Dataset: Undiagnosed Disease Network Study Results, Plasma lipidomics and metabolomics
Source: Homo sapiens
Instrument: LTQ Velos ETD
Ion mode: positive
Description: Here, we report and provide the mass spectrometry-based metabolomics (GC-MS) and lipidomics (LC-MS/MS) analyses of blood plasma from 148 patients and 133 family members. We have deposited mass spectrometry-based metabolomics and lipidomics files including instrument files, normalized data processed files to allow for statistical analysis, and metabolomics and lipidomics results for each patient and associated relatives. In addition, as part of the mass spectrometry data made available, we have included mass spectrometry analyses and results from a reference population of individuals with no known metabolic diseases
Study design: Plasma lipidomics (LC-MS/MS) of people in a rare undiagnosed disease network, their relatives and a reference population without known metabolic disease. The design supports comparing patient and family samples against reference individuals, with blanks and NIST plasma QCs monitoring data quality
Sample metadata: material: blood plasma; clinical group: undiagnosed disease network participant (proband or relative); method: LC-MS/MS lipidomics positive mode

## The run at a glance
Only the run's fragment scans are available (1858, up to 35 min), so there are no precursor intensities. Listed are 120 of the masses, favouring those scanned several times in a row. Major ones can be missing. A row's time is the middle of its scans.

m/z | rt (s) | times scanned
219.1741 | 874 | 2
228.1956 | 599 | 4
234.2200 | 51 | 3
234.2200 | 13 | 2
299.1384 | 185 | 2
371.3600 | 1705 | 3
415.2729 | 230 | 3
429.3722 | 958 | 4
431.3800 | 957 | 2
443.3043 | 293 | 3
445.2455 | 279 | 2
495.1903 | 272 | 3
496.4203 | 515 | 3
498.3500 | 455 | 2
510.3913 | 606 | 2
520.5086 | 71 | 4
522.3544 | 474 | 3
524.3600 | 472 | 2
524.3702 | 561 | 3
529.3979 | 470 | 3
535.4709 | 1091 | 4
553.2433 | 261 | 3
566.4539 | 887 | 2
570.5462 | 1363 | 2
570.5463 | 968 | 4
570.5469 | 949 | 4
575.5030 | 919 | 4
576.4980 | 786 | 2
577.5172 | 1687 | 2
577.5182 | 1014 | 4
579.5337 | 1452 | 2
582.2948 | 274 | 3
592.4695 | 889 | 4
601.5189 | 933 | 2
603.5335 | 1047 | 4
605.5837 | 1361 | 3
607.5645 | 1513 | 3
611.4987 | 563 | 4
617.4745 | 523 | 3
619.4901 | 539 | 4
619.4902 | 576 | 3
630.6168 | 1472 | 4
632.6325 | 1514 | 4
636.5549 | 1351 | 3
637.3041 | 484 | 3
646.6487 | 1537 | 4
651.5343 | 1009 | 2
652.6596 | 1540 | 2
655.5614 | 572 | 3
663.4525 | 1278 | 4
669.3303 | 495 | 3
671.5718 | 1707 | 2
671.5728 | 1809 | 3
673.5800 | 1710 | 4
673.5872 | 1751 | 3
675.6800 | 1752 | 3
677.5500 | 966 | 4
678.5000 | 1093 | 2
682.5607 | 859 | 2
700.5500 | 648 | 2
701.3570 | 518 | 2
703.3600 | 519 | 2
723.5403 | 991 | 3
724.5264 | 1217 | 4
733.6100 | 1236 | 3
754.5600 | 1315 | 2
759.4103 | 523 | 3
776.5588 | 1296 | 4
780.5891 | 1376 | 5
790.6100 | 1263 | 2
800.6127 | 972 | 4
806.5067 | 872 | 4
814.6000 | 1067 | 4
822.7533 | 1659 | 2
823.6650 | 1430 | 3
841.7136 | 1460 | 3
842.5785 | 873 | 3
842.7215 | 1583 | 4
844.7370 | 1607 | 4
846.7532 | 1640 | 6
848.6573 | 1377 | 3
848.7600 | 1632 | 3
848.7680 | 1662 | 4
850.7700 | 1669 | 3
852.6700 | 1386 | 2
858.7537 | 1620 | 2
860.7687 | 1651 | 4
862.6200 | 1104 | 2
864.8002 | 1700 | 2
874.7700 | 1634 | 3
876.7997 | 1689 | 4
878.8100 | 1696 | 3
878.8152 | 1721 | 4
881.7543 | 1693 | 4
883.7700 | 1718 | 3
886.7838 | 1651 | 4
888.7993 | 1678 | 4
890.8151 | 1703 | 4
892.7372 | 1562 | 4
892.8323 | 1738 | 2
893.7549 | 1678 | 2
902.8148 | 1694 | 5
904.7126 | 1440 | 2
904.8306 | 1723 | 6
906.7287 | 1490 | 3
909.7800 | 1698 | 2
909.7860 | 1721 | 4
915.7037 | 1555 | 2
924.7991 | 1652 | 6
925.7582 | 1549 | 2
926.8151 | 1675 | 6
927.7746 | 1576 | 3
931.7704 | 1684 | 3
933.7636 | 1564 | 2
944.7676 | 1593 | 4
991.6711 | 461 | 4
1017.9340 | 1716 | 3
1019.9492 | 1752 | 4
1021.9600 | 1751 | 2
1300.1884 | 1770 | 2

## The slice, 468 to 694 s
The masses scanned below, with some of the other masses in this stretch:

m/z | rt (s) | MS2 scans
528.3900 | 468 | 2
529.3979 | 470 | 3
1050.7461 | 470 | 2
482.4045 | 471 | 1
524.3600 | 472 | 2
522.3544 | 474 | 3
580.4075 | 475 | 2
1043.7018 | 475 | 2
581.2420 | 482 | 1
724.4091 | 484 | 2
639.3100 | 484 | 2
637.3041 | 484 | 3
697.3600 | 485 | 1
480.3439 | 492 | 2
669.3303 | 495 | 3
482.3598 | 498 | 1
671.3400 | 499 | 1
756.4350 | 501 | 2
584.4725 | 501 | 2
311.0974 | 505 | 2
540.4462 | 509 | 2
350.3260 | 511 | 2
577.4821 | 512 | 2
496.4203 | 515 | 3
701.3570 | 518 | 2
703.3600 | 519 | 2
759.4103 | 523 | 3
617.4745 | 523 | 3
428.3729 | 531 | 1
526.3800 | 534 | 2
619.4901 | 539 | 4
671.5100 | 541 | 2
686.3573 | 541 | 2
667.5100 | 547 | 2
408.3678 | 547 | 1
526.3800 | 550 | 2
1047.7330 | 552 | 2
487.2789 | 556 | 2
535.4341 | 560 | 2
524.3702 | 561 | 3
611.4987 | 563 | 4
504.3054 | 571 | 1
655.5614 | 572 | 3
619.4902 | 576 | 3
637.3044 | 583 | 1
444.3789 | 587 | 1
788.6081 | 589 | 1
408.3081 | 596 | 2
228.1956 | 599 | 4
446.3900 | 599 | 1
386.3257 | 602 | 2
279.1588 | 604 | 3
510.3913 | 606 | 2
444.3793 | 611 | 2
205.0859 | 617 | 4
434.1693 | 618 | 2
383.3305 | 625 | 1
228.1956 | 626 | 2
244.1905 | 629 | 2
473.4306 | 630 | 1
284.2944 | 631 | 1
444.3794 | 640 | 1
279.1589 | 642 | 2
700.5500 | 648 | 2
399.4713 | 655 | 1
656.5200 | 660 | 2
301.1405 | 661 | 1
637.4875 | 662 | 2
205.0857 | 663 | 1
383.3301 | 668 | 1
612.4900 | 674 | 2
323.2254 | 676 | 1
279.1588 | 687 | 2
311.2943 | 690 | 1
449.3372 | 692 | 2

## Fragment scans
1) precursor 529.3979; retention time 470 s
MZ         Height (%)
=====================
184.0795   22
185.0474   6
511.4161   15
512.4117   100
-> Tentative composition C32H53N2O4+. This scan alone may not settle the call. Much of the strong signal is not assigned to this ion.

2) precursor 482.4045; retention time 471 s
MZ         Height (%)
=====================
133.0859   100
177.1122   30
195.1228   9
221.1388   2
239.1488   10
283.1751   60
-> Likely formula C25H52O7 ([M+NH4]+, ion C25H56NO7+).
Peak assignments:
  195.1228 = C8H19O5+
  239.1488 = C10H23O6+
  283.1751 = C12H27O7+
Ranked candidates for C25H52O7 [M+NH4]+:
  CCCCCCCCCCCCCOCCOCCOCCOCCOCCOCCO (24%)
  CCCCCCCCCCCC(C)OCCOCCOCCOCCOCCOCCO (in silico) (8%)
  none of these (68%)

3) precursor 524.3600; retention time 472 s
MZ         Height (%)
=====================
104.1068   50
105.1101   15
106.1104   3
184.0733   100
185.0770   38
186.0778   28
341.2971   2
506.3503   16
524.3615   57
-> Tentative composition C26H53NO7P+. What was isolated is the M+2 isotope of that ion.

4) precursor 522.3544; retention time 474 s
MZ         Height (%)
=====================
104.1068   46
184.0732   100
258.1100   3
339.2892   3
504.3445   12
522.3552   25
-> Fragments are those of a lysophosphatidylcholine. Mass fits LPC 18:1, C26H52NO7P, as [M+H]+.
Peak assignments:
  104.1068 = C5H14NO+
  184.0732 = C5H15NO4P+
  504.3445 = C26H51NO6P+ loss of H2O
  522.3552 = C26H53NO7P+ precursor

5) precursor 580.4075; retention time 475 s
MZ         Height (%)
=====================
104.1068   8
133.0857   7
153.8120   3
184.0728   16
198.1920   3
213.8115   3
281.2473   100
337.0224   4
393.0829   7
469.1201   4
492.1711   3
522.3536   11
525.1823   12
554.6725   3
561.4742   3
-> Tentative composition C28H59N3O7P+. This scan alone may not settle the call.
Peak assignments:
  104.1068 = C5H14NO+
  184.0728 = C5H15NO4P+
  281.2473 = C18H33O2+
  522.3536 = C26H53NO7P+ loss of C2H6N2

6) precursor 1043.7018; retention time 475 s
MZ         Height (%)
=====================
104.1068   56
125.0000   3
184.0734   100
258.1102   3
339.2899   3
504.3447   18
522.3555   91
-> Elutes with scan 4, and together they fit one molecule, C26H52NO7P, as [M+H]+ there and [2M+H]+ here. So this ion is probably C52H105N2O14P2+.
Peak assignments:
  104.1068 = C5H14NO+
  184.0734 = C5H15NO4P+
  504.3447 = C26H51NO6P+

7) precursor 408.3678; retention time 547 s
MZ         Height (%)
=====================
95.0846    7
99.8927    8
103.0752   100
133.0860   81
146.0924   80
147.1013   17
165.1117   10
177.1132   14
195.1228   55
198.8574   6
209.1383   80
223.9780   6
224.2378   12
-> Tentative composition C22H50NO5+. The call may need more than this one scan.
Peak assignments:
  95.0846 = C7H11+
  103.0752 = C5H11O2+
  147.1013 = C7H15O3+
  165.1117 = C7H17O4+
  195.1228 = C8H19O5+
  209.1383 = C9H21O5+
  224.2378 = C15H30N+
Ranked candidates for C22H46O5 [M+NH4]+:
  2-[2-[2-(2-tetradecoxyethoxy)ethoxy]ethoxy]ethanol, CCCCCCCCCCCCCCOCCOCCOCCOCCO (21%)
  none of these (79%)

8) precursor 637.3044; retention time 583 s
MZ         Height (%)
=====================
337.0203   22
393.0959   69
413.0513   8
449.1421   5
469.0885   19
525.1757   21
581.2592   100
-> Tentative composition C33H51O8P2+. This scan alone may not settle the call.

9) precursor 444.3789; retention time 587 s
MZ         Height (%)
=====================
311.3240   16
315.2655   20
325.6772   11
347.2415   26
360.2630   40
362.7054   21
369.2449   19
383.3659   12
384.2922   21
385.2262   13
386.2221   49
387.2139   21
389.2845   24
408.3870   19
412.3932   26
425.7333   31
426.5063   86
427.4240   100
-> Likely siloxane background ion. This scan alone may not settle the call.

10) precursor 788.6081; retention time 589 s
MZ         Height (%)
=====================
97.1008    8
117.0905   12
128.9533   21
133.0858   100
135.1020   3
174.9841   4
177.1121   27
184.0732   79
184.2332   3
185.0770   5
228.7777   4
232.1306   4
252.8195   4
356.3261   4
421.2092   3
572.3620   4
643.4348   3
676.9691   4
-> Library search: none. Formula: undetermined. Small ions: 133.0858 C6H13O3+, 97.1008 C7H13+. Possible markers: 133.0858 (polyethylene glycol unit).

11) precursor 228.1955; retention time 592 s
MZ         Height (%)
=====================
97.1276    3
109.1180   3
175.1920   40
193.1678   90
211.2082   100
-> Ion formula C13H26NO2+; adduct and structure open. Much of the strong signal is not assigned to this ion.

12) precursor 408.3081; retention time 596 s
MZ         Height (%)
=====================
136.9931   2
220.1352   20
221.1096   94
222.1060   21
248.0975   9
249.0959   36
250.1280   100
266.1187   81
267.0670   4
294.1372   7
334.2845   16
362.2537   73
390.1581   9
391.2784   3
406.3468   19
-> Tentative composition C24H42NO4+. This scan alone may not settle the call. Much of the strong signal is not assigned to this ion.

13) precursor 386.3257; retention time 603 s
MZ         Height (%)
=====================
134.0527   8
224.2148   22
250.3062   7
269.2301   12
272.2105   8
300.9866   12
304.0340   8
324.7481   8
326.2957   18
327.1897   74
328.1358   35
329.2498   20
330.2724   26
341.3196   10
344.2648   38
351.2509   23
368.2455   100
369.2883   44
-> Tentative composition C22H44NO4+. Much of the strong signal is not assigned to this ion.

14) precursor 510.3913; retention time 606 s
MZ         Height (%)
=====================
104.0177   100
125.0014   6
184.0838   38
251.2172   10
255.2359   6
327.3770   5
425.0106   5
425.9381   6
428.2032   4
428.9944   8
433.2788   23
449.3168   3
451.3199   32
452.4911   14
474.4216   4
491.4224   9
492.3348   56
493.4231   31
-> Tentative composition C26H57NO6P+. This scan alone may not settle the call. Much of the strong signal is not assigned to this ion.

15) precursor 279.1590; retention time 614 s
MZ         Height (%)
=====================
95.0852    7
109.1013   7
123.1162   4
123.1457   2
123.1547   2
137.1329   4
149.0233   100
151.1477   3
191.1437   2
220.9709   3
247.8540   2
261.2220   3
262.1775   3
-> [M+H]+ of C16H22O4; a weak lead is Dibutyl phthalate, CCCCOC(=O)c1ccccc1C(=O)OCCCC or something close to it. Class: Benzene and substituted derivatives.
Peak assignments:
  95.0852 = C7H11+
  109.1013 = C8H13+
  123.1162 = C9H15+
  149.0233 = C8H5O3+

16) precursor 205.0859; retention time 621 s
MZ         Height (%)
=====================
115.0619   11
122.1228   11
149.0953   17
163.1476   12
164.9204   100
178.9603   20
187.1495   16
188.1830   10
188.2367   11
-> Likely inorganic or metal-containing ion. This scan alone may not settle the call.

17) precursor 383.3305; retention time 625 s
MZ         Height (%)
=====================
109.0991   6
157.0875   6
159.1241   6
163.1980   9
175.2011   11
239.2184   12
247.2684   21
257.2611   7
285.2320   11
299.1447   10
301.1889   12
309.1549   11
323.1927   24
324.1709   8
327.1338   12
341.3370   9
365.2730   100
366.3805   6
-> Tentative composition C27H43O+. This scan alone may not settle the call.

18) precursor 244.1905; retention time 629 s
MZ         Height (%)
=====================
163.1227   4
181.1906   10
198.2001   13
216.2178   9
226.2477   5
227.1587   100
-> Tentative composition C13H26NO3+. Much of the strong signal is not assigned to this ion.

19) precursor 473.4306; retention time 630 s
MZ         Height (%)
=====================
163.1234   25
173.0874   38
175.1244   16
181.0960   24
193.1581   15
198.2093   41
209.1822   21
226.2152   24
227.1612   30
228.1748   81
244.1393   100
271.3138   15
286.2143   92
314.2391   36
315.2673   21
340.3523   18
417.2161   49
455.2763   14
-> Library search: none. Formula: undetermined. Small ions: 163.1234 C10H15N2+.

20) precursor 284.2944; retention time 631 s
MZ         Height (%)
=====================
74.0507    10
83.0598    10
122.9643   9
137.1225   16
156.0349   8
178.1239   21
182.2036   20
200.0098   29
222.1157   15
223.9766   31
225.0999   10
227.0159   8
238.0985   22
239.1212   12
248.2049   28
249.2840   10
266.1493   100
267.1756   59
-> Tentative composition C18H38NO+.

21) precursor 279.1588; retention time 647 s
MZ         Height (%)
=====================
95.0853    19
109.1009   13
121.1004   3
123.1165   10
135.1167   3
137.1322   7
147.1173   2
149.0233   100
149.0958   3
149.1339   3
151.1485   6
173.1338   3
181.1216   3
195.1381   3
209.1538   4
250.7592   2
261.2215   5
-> Likely formula C16H22O4 ([M+H]+, ion C16H23O4+).
Peak assignments:
  95.0853 = C7H11+
  109.1009 = C8H13+
  123.1165 = C9H15+
  137.1322 = C10H17+
  149.0233 = C8H5O3+
  151.1485 = C11H19+

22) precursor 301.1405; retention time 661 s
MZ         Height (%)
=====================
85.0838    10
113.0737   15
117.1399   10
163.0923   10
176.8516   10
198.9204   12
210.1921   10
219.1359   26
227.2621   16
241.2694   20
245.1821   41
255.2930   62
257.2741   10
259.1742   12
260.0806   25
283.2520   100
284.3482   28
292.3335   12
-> Tentative composition C16H22NaO4+. This scan alone may not settle the call.

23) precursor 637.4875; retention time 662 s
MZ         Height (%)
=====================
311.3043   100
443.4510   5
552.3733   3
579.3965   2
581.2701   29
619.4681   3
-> Ion formula C34H69O10+; adduct and structure open. This scan alone may not settle the call. Much of the strong signal is not assigned to this ion.

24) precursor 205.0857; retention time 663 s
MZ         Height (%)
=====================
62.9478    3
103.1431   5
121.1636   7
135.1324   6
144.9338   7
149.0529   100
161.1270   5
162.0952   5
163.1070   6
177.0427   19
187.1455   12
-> Tentative composition C12H13O3+. This scan alone may not settle the call. Much of the strong signal is not assigned to this ion.

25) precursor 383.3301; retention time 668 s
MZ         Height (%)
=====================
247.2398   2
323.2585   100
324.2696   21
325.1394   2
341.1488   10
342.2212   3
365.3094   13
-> Tentative composition C27H43O+. This scan alone may not settle the call. Much of the strong signal is not assigned to this ion.

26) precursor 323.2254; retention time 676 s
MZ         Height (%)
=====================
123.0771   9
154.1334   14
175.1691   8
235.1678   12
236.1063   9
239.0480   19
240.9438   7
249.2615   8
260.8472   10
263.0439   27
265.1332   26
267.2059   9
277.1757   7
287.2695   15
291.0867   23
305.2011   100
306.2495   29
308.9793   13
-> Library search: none. Formula: undetermined. Small ions: 154.1334 C8H16N3+.

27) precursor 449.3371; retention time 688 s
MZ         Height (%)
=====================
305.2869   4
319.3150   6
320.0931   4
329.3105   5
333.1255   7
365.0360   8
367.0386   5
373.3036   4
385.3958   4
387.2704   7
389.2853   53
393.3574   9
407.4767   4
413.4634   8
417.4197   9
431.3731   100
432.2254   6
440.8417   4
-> Tentative composition C26H45N2O4+. This scan alone may not settle the call. Much of the strong signal is not assigned to this ion.

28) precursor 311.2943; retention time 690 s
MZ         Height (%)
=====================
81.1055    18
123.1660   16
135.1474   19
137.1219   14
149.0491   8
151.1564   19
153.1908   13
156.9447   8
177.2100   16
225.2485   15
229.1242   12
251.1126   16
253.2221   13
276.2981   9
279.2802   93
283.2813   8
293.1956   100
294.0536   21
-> Tentative composition C20H39O2+. This scan alone may not settle the call.

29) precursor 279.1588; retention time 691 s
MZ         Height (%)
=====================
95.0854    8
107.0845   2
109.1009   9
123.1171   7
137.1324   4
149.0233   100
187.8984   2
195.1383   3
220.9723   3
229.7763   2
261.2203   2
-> [M+H]+ of C16H22O4; a weak lead is Dibutyl phthalate, CCCCOC(=O)c1ccccc1C(=O)OCCCC or something close to it. Class: Benzene and substituted derivatives.
Peak assignments:
  95.0854 = C7H11+
  109.1009 = C8H13+
  123.1171 = C9H15+
  149.0233 = C8H5O3+

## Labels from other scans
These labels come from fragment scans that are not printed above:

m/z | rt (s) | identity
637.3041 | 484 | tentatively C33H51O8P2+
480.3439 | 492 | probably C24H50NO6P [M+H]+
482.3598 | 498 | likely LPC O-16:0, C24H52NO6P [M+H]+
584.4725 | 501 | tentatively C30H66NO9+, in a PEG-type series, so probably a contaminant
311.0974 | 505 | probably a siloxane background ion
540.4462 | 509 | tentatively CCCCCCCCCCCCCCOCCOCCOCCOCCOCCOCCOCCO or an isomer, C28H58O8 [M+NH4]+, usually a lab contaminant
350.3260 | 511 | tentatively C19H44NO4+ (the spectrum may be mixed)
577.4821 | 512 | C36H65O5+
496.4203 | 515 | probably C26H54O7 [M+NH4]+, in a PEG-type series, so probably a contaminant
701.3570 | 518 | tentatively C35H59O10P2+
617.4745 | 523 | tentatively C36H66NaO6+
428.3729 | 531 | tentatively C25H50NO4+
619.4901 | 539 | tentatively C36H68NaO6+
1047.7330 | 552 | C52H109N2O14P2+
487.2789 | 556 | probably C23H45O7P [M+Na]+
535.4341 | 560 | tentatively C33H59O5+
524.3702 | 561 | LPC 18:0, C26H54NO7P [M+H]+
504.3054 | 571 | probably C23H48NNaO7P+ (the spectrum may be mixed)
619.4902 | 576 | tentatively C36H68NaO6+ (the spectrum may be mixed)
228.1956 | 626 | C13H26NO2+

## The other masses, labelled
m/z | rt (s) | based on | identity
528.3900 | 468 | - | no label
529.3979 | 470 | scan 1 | tentatively C32H53N2O4+ (the spectrum may be mixed)
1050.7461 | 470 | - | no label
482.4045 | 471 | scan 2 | probably C25H52O7 [M+NH4]+
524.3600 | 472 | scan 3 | perhaps an isotope peak of C26H53NO7P+
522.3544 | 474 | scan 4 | LPC 18:1, C26H52NO7P [M+H]+
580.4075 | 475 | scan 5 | tentatively C28H59N3O7P+
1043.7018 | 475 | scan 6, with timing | probably [2M+H]+ of the molecule that gives 522.3544 (LPC 18:1)
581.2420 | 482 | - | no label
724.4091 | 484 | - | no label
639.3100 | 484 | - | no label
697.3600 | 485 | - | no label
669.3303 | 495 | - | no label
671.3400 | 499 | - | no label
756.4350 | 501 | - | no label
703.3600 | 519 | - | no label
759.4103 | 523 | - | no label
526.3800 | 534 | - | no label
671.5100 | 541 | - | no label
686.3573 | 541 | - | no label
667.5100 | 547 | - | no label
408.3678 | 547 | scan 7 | tentatively C22H50NO5+, in a PEG-type series, so probably a contaminant
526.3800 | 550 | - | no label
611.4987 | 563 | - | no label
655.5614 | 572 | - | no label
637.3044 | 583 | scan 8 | tentatively C33H51O8P2+
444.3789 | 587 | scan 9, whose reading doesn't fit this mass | no label
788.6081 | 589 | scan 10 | no label
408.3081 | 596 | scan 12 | tentatively C24H42NO4+ (the spectrum may be mixed)
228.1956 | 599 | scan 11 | probably C13H26NO2+ (the spectrum may be mixed)
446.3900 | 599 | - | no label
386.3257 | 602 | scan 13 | tentatively C22H44NO4+ (the spectrum may be mixed)
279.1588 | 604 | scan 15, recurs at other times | tentatively Dibutyl phthalate or an isomer, C16H22O4 [M+H]+, usually a lab contaminant (perhaps background, or a peak's tail)
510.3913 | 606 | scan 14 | tentatively C26H57NO6P+ (the spectrum may be mixed)
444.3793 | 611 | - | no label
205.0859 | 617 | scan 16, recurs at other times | probably an inorganic or metal-containing ion (perhaps background, or a peak's tail)
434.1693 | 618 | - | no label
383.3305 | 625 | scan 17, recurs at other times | tentatively C27H43O+ (perhaps background, or a peak's tail)
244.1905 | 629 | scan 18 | tentatively C13H26NO3+ (the spectrum may be mixed)
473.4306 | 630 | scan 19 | no label
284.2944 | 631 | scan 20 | tentatively C18H38NO+
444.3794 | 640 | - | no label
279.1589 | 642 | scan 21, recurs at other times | probably C16H22O4 [M+H]+ (perhaps background, or a peak's tail)
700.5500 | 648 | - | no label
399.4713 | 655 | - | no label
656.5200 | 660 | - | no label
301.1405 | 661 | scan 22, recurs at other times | tentatively C16H22NaO4+ (perhaps background, or a peak's tail)
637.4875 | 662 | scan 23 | probably C34H69O10+ (the spectrum may be mixed)
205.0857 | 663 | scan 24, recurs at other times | tentatively C12H13O3+ (the spectrum may be mixed) (perhaps background, or a peak's tail)
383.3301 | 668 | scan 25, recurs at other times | tentatively C27H43O+ (the spectrum may be mixed) (perhaps background, or a peak's tail)
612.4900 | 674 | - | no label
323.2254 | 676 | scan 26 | no label
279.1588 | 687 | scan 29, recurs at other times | tentatively Dibutyl phthalate or an isomer, C16H22O4 [M+H]+, usually a lab contaminant (perhaps background, or a peak's tail)
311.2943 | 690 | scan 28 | tentatively C20H39O2+
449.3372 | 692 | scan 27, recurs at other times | tentatively C26H45N2O4+ (the spectrum may be mixed) (perhaps background, or a peak's tail)

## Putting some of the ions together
- At 474 s, 2 masses probably come from one molecule, LPC 18:1 (C26H52NO7P): 522.3544 [M+H]+ and 1043.7018 [2M+H]+.